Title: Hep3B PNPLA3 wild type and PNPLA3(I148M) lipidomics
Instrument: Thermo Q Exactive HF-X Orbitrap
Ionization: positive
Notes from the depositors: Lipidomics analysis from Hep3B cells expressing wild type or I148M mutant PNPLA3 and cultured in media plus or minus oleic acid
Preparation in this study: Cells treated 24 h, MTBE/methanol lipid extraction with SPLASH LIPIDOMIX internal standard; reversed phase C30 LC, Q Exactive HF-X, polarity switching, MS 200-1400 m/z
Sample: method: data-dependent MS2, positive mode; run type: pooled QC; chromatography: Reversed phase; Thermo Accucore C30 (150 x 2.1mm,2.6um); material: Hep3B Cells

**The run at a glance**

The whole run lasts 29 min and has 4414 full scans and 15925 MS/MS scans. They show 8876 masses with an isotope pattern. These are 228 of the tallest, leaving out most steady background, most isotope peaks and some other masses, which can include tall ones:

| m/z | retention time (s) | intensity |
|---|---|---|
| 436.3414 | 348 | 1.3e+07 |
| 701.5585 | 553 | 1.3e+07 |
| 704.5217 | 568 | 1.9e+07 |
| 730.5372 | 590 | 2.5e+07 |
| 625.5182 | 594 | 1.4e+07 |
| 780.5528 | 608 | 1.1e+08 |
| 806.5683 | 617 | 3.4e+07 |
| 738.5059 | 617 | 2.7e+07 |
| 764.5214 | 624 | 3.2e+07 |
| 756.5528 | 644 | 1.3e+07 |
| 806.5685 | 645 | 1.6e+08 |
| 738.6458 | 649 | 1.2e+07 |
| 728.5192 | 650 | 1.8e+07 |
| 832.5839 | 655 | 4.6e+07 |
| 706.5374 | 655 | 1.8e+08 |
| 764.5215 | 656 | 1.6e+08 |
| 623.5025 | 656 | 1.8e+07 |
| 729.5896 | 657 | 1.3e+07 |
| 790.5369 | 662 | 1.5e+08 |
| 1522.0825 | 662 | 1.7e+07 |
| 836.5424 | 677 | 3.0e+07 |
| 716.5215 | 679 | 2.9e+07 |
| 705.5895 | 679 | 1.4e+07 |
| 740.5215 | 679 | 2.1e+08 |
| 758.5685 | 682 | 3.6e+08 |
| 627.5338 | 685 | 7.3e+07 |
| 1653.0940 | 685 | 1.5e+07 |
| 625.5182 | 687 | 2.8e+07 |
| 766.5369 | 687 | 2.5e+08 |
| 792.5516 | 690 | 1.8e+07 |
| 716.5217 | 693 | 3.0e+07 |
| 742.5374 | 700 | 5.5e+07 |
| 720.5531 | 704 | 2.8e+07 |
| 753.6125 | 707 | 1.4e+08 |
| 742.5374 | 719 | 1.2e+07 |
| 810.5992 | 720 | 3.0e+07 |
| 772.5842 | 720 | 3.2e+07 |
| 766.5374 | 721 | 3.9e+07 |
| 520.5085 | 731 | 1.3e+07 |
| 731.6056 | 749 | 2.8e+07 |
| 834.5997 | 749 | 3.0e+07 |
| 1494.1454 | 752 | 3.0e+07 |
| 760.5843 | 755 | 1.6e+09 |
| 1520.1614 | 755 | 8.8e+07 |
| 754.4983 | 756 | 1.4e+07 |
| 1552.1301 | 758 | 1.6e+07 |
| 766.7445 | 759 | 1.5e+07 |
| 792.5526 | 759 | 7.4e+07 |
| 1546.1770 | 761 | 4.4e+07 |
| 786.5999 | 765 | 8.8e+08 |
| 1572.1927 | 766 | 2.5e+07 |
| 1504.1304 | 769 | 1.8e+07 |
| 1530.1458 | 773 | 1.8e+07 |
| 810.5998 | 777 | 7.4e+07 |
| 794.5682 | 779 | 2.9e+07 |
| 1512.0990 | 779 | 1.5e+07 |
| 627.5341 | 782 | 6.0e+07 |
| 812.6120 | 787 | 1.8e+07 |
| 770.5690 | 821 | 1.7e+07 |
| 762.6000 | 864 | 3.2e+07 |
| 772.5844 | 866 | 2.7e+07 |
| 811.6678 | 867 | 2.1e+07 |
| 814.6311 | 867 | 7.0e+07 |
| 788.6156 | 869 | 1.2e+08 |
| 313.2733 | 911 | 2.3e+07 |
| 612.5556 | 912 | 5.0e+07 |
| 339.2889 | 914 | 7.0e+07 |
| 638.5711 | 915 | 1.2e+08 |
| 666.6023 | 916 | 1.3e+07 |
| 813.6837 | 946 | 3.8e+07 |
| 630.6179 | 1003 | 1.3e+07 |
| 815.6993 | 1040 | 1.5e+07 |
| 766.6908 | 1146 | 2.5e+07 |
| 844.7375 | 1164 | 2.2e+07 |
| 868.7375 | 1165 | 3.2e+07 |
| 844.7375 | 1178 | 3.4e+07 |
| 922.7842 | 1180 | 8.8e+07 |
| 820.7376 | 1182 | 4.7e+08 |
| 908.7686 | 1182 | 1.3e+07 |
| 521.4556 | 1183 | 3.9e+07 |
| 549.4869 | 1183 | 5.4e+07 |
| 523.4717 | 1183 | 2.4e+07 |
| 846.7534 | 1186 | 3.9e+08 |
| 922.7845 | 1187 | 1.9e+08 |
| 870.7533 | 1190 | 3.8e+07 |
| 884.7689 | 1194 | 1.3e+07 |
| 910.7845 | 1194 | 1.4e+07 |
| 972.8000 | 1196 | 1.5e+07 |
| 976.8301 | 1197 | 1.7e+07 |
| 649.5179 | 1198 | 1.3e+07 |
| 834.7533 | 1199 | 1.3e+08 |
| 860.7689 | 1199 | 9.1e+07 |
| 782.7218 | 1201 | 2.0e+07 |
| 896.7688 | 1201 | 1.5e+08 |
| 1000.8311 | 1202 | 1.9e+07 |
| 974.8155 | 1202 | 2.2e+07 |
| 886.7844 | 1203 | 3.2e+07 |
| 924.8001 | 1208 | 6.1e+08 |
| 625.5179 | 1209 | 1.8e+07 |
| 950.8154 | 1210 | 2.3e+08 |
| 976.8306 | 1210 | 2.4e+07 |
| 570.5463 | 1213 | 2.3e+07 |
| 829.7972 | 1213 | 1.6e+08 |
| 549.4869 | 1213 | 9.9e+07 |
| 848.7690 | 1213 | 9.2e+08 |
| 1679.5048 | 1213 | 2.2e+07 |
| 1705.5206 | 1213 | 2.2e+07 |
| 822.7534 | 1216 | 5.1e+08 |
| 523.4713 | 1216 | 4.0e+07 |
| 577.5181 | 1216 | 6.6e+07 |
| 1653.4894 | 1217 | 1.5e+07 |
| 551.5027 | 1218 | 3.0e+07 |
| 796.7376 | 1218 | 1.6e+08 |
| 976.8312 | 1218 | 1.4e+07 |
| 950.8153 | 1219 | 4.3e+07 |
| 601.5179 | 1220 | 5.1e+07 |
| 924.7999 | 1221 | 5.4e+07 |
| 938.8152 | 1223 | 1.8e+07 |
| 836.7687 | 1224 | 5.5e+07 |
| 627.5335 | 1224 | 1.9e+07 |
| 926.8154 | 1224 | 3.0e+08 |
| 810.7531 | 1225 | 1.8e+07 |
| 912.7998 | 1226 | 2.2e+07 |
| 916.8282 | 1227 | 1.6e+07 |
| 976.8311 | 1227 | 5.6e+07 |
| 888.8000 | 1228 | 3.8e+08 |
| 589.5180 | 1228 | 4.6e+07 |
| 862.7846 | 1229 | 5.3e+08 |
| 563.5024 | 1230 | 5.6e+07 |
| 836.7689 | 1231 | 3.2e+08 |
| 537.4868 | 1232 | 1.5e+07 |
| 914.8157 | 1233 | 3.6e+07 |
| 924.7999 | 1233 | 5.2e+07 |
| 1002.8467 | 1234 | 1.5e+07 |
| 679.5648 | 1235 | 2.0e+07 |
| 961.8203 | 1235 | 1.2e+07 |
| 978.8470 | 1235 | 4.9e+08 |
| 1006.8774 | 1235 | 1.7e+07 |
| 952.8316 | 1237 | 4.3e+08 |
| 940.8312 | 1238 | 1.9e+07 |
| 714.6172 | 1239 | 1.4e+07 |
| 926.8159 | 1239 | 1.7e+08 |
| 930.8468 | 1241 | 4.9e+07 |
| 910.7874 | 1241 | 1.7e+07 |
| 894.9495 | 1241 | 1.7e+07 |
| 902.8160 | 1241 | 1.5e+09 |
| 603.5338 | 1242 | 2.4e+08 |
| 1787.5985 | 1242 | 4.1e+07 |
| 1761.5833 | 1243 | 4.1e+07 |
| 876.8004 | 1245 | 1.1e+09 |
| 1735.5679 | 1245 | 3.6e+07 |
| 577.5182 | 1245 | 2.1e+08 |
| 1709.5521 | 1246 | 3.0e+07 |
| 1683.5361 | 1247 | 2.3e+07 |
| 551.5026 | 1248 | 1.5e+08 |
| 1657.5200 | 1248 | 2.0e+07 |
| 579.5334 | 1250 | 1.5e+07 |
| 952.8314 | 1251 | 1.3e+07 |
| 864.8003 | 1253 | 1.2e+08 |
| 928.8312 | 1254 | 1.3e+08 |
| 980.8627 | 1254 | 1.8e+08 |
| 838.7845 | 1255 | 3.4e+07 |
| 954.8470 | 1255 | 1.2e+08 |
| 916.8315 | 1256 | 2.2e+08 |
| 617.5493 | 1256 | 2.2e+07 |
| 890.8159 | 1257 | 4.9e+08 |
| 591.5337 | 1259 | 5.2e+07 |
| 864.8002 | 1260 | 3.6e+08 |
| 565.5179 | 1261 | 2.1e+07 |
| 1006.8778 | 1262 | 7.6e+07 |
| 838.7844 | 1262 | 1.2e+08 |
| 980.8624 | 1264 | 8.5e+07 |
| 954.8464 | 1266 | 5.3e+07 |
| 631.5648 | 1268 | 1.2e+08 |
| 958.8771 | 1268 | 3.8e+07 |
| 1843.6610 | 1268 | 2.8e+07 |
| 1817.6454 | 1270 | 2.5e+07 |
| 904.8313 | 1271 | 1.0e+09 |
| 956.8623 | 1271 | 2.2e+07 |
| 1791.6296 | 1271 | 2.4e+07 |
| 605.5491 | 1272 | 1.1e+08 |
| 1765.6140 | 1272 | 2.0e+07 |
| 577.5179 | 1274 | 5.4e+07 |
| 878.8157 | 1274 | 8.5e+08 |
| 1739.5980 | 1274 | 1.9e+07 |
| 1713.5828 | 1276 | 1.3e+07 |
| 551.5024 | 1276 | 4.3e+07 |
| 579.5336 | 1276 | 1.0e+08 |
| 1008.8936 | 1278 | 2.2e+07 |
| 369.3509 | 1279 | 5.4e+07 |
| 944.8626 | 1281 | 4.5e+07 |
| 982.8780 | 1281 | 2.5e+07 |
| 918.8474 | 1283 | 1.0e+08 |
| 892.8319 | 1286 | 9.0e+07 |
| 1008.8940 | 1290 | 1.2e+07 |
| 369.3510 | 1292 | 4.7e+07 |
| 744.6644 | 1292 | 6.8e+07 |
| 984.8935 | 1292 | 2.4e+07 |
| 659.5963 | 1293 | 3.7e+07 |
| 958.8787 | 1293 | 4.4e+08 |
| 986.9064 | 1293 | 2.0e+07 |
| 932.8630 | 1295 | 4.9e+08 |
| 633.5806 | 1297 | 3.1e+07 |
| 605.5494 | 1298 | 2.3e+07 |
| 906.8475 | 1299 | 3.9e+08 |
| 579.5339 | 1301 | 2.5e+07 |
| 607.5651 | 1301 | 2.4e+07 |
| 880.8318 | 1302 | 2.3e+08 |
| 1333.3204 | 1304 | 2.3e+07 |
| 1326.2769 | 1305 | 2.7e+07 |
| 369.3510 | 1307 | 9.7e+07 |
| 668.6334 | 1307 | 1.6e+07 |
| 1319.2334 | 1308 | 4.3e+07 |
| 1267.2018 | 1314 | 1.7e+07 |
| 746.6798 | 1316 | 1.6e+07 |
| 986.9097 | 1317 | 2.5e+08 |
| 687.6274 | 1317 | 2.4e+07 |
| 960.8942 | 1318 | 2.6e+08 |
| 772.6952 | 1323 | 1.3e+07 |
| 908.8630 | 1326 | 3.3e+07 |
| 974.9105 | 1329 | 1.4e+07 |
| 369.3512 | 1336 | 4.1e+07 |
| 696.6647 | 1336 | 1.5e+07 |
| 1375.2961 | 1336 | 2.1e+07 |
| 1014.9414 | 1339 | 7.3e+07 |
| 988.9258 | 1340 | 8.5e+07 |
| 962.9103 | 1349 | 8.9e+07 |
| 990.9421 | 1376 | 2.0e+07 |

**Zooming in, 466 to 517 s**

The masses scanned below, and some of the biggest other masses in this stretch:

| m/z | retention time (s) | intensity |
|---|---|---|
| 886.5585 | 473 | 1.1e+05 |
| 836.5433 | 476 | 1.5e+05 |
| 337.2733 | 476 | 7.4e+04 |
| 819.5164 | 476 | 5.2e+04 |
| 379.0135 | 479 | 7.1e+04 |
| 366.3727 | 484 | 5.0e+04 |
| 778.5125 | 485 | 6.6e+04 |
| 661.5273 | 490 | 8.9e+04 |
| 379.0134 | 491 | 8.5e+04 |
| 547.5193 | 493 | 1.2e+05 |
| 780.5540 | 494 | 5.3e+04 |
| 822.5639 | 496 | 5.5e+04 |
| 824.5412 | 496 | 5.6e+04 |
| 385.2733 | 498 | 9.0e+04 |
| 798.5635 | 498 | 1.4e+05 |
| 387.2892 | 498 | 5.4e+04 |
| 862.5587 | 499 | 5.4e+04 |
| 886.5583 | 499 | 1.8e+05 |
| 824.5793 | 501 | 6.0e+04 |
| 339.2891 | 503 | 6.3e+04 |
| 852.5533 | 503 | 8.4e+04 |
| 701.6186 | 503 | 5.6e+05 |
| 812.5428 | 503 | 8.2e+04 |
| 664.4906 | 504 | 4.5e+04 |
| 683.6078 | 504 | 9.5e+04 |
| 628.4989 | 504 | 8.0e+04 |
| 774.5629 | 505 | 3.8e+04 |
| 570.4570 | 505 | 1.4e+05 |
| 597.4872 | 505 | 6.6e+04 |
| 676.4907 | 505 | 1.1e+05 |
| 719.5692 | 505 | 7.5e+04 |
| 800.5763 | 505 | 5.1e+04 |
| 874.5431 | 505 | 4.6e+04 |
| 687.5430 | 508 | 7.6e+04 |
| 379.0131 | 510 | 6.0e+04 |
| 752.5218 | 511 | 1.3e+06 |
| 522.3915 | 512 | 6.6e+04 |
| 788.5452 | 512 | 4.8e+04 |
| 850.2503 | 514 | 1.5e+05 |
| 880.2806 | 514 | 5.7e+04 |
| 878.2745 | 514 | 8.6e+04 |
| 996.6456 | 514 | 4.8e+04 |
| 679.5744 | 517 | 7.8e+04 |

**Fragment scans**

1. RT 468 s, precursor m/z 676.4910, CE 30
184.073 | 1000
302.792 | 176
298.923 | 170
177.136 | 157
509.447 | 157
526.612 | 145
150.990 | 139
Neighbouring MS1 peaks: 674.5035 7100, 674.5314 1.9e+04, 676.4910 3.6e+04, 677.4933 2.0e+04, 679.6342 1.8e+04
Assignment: phosphatidylcholine; PC 28:1; C36H70NO8P; [M+H]+.
Peak formulas, by exact mass: 184.073 C5H15NO4P+

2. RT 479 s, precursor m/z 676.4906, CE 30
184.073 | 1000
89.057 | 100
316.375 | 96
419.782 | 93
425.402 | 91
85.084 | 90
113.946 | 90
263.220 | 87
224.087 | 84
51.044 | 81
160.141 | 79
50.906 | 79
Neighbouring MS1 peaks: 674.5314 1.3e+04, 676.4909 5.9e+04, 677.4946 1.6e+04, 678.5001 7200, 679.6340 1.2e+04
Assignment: PC 28:1, C36H70NO8P, [M+H]+; phosphatidylcholine by its class-specific fragments. Only the total of carbons and double bonds is known.
Peak formulas, by exact mass: 184.073 C5H15NO4P+

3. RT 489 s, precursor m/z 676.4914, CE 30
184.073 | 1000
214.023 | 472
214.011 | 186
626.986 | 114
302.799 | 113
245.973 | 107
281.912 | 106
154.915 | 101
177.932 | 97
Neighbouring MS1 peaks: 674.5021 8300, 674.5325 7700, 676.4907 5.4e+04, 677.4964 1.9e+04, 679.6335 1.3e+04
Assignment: [M+H]+ of PC 28:1, C36H70NO8P (rule-based lipid annotation).
Peak formulas, by exact mass: 184.073 C5H15NO4P+; 214.011 C4H9NO7P+

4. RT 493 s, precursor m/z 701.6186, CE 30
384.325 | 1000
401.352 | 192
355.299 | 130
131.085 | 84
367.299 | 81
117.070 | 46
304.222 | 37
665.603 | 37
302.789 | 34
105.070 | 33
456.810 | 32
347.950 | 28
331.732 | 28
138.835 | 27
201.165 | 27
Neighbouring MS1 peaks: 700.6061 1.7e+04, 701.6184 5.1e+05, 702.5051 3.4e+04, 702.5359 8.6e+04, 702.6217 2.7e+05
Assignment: Tentative composition C44H81N2O4+. Confidence 0.67.
Chance of each structure for C44H80N2O4 [M+H]+: 0.32 CCCCCCC(O)CCCCCCCCCCC(=O)NCc1cccc(CNC(=O)CCCCCCCCCCC(O)CCCCCC)c1; 0.68 not listed
Peak formulas, by exact mass: 117.070 C9H9+; 131.085 C10H11+

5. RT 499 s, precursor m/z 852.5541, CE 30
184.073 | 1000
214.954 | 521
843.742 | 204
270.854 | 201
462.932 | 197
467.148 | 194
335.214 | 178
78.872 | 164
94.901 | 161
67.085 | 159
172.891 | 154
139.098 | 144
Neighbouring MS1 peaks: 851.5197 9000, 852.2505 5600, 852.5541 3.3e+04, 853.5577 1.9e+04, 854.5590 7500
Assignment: Fragments are those of a phosphatidylcholine. Mass fits PC 42:11, C50H78NO8P, as [M+H]+. Only the total of carbons and double bonds is known.
Peak formulas, by exact mass: 184.073 C5H15NO4P+

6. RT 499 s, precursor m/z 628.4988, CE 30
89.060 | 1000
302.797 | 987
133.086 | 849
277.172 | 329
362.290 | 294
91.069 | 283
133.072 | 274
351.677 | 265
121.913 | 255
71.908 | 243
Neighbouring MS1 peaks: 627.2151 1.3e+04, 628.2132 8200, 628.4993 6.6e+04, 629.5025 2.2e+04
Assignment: Tentative composition C32H70NO10+.

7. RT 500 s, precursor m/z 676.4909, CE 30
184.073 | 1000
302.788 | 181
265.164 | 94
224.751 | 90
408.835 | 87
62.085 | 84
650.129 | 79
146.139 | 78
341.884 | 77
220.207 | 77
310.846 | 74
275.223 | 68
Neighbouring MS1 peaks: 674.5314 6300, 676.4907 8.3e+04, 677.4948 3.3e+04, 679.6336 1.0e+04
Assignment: [M+H]+ of PC 28:1, C36H70NO8P (rule-based lipid annotation).
Peak formulas, by exact mass: 184.073 C5H15NO4P+; 220.207 C15H26N+; 275.223 C15H31O4+

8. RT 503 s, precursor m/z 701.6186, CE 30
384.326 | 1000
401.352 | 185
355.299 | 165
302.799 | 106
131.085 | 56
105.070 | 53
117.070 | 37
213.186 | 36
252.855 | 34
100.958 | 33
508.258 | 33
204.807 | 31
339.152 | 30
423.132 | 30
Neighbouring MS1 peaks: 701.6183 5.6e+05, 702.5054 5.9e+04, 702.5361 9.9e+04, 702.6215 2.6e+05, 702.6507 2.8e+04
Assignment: Tentative composition C44H81N2O4+.

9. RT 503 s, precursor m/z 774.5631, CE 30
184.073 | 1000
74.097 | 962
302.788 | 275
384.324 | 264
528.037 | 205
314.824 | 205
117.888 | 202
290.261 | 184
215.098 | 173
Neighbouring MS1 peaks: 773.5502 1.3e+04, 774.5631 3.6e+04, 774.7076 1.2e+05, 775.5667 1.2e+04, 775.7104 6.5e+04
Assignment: Probably PC 34:2;O, C42H80NO9P, as [M+H]+. Confidence 0.75. The spectrum may be mixed.
Peak formulas, by exact mass: 74.097 C4H12N+; 184.073 C5H15NO4P+

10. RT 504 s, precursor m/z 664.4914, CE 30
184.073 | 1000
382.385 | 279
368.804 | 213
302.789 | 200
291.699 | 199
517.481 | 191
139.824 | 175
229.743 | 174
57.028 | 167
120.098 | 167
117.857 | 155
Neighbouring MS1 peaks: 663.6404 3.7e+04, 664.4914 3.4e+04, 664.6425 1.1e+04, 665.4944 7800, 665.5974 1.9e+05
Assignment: Level 3: PC 27:0 | C35H70NO8P | [M+H]+.
Peak formulas, by exact mass: 184.073 C5H15NO4P+

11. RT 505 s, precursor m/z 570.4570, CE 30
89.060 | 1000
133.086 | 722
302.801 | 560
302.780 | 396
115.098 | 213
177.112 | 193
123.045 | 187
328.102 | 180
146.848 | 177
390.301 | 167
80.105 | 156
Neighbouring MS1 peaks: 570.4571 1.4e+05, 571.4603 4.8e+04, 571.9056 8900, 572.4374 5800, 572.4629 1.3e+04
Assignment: Tentative composition C29H64NO9+. This spectrum alone may not be enough to confirm it. Confidence 0.75.
Peak formulas, by exact mass: 89.060 C4H9O2+; 123.045 C7H7O2+; 133.086 C6H13O3+; 177.112 C8H17O4+

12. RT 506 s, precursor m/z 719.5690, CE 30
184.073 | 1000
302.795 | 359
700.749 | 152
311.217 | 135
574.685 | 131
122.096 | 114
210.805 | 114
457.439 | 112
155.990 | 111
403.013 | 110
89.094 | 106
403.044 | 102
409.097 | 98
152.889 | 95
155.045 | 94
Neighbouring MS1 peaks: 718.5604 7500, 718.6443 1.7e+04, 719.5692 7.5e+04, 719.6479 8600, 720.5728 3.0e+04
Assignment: No confident formula. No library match.

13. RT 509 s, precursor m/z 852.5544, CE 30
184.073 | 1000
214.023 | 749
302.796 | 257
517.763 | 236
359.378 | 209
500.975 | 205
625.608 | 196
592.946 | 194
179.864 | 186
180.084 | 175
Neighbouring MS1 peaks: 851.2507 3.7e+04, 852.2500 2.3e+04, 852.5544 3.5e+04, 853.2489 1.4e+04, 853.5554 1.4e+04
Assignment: Lipid: PC 42:11 (C50H78NO8P, [M+H]+).
Peak formulas, by exact mass: 184.073 C5H15NO4P+

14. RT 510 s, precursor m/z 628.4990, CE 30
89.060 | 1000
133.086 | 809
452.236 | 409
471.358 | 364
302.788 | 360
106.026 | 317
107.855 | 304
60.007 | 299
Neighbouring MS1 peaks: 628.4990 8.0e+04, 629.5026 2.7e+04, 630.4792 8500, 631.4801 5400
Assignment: Tentative composition C32H70NO10+. Confidence 0.55.
Peak formulas, by exact mass: 89.060 C4H9O2+; 133.086 C6H13O3+

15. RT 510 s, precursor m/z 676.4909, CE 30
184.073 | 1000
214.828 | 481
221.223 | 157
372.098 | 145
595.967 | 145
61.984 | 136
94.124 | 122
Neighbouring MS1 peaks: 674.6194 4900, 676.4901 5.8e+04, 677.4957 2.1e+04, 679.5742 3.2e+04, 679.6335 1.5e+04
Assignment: [M+H]+ of PC 28:1, C36H70NO8P (rule-based lipid annotation). Sum composition; the individual chains are not resolved.
Peak formulas, by exact mass: 184.073 C5H15NO4P+

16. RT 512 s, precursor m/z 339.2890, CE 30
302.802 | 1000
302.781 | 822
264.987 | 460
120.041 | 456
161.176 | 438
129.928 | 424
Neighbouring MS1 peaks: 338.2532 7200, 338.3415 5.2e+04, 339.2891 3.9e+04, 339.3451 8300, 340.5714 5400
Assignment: The ion is C21H39O3+. This scan alone may not settle the call. Some main peaks are unassigned, so the spectrum may be mixed.

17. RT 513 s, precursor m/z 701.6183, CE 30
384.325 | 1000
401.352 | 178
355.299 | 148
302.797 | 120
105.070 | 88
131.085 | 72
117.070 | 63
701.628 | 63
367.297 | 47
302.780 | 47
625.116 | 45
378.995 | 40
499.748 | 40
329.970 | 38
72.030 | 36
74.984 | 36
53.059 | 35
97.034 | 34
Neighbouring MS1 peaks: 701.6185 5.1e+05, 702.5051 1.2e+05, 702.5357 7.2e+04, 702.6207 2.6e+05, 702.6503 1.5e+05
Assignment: Tentative composition C44H81N2O4+. Confidence 0.67.
Chance of each structure for C44H80N2O4 [M+H]+: 0.32 CCCCCCC(O)CCCCCCCCCCC(=O)NCc1cccc(CNC(=O)CCCCCCCCCCC(O)CCCCCC)c1; 0.68 not listed
Peak formulas, by exact mass: 105.070 C8H9+; 117.070 C9H9+; 131.085 C10H11+; 367.297 C21H39N2O3+; 701.628 precursor

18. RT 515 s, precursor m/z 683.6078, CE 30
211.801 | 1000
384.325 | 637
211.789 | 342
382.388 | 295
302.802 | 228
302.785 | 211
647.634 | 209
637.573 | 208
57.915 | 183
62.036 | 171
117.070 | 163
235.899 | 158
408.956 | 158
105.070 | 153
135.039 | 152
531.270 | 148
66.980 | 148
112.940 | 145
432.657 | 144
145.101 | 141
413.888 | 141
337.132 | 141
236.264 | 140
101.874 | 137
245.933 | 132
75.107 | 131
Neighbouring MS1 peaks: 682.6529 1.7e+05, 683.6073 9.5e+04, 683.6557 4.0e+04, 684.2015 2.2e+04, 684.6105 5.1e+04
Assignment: Losses from the precursor: HCl to 647.634. No confident formula. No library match.

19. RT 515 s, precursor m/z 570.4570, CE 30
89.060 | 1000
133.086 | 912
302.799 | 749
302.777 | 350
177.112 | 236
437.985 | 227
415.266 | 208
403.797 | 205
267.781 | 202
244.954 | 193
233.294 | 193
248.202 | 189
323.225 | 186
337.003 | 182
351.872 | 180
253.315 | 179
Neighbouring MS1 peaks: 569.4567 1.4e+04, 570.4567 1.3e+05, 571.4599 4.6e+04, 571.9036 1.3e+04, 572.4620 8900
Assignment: Tentative composition C29H64NO9+. This spectrum alone may not be enough to confirm it. Some main peaks are unassigned, so the spectrum may be mixed.

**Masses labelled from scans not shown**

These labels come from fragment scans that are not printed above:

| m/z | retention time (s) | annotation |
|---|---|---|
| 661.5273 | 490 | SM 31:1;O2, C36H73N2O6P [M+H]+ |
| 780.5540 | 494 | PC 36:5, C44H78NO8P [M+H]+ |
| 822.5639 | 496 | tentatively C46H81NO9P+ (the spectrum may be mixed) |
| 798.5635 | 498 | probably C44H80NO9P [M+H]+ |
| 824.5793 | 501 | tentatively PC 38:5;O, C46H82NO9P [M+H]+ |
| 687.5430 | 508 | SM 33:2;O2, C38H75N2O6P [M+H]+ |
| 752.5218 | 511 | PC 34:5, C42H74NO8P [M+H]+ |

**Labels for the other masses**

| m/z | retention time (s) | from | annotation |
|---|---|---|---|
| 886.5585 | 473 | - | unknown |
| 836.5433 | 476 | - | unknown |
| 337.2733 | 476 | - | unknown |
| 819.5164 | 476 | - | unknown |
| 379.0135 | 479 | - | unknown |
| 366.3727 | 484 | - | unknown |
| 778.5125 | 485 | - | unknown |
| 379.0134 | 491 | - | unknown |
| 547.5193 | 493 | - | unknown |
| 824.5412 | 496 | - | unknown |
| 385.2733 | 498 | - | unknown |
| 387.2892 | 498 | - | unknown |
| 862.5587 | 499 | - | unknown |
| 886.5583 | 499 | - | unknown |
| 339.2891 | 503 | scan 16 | probably C21H39O3+ (the spectrum may be mixed) |
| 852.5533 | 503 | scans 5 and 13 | PC 42:11, C50H78NO8P [M+H]+ |
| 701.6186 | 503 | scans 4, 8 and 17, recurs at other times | tentatively C44H81N2O4+ (perhaps background, or a peak's tail) |
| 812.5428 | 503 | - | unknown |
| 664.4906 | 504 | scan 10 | PC 27:0, C35H70NO8P [M+H]+ |
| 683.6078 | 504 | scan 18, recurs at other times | unknown (perhaps background, or a peak's tail) |
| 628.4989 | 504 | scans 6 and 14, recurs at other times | tentatively C32H70NO10+ (perhaps background, or a peak's tail) |
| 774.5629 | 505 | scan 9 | likely PC 34:2;O, C42H80NO9P [M+H]+ (the spectrum may be mixed) |
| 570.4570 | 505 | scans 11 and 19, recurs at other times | tentatively C29H64NO9+ (perhaps background, or a peak's tail) |
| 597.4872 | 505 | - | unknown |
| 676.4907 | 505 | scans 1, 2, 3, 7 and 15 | PC 28:1, C36H70NO8P [M+H]+ |
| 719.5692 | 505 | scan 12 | unknown |
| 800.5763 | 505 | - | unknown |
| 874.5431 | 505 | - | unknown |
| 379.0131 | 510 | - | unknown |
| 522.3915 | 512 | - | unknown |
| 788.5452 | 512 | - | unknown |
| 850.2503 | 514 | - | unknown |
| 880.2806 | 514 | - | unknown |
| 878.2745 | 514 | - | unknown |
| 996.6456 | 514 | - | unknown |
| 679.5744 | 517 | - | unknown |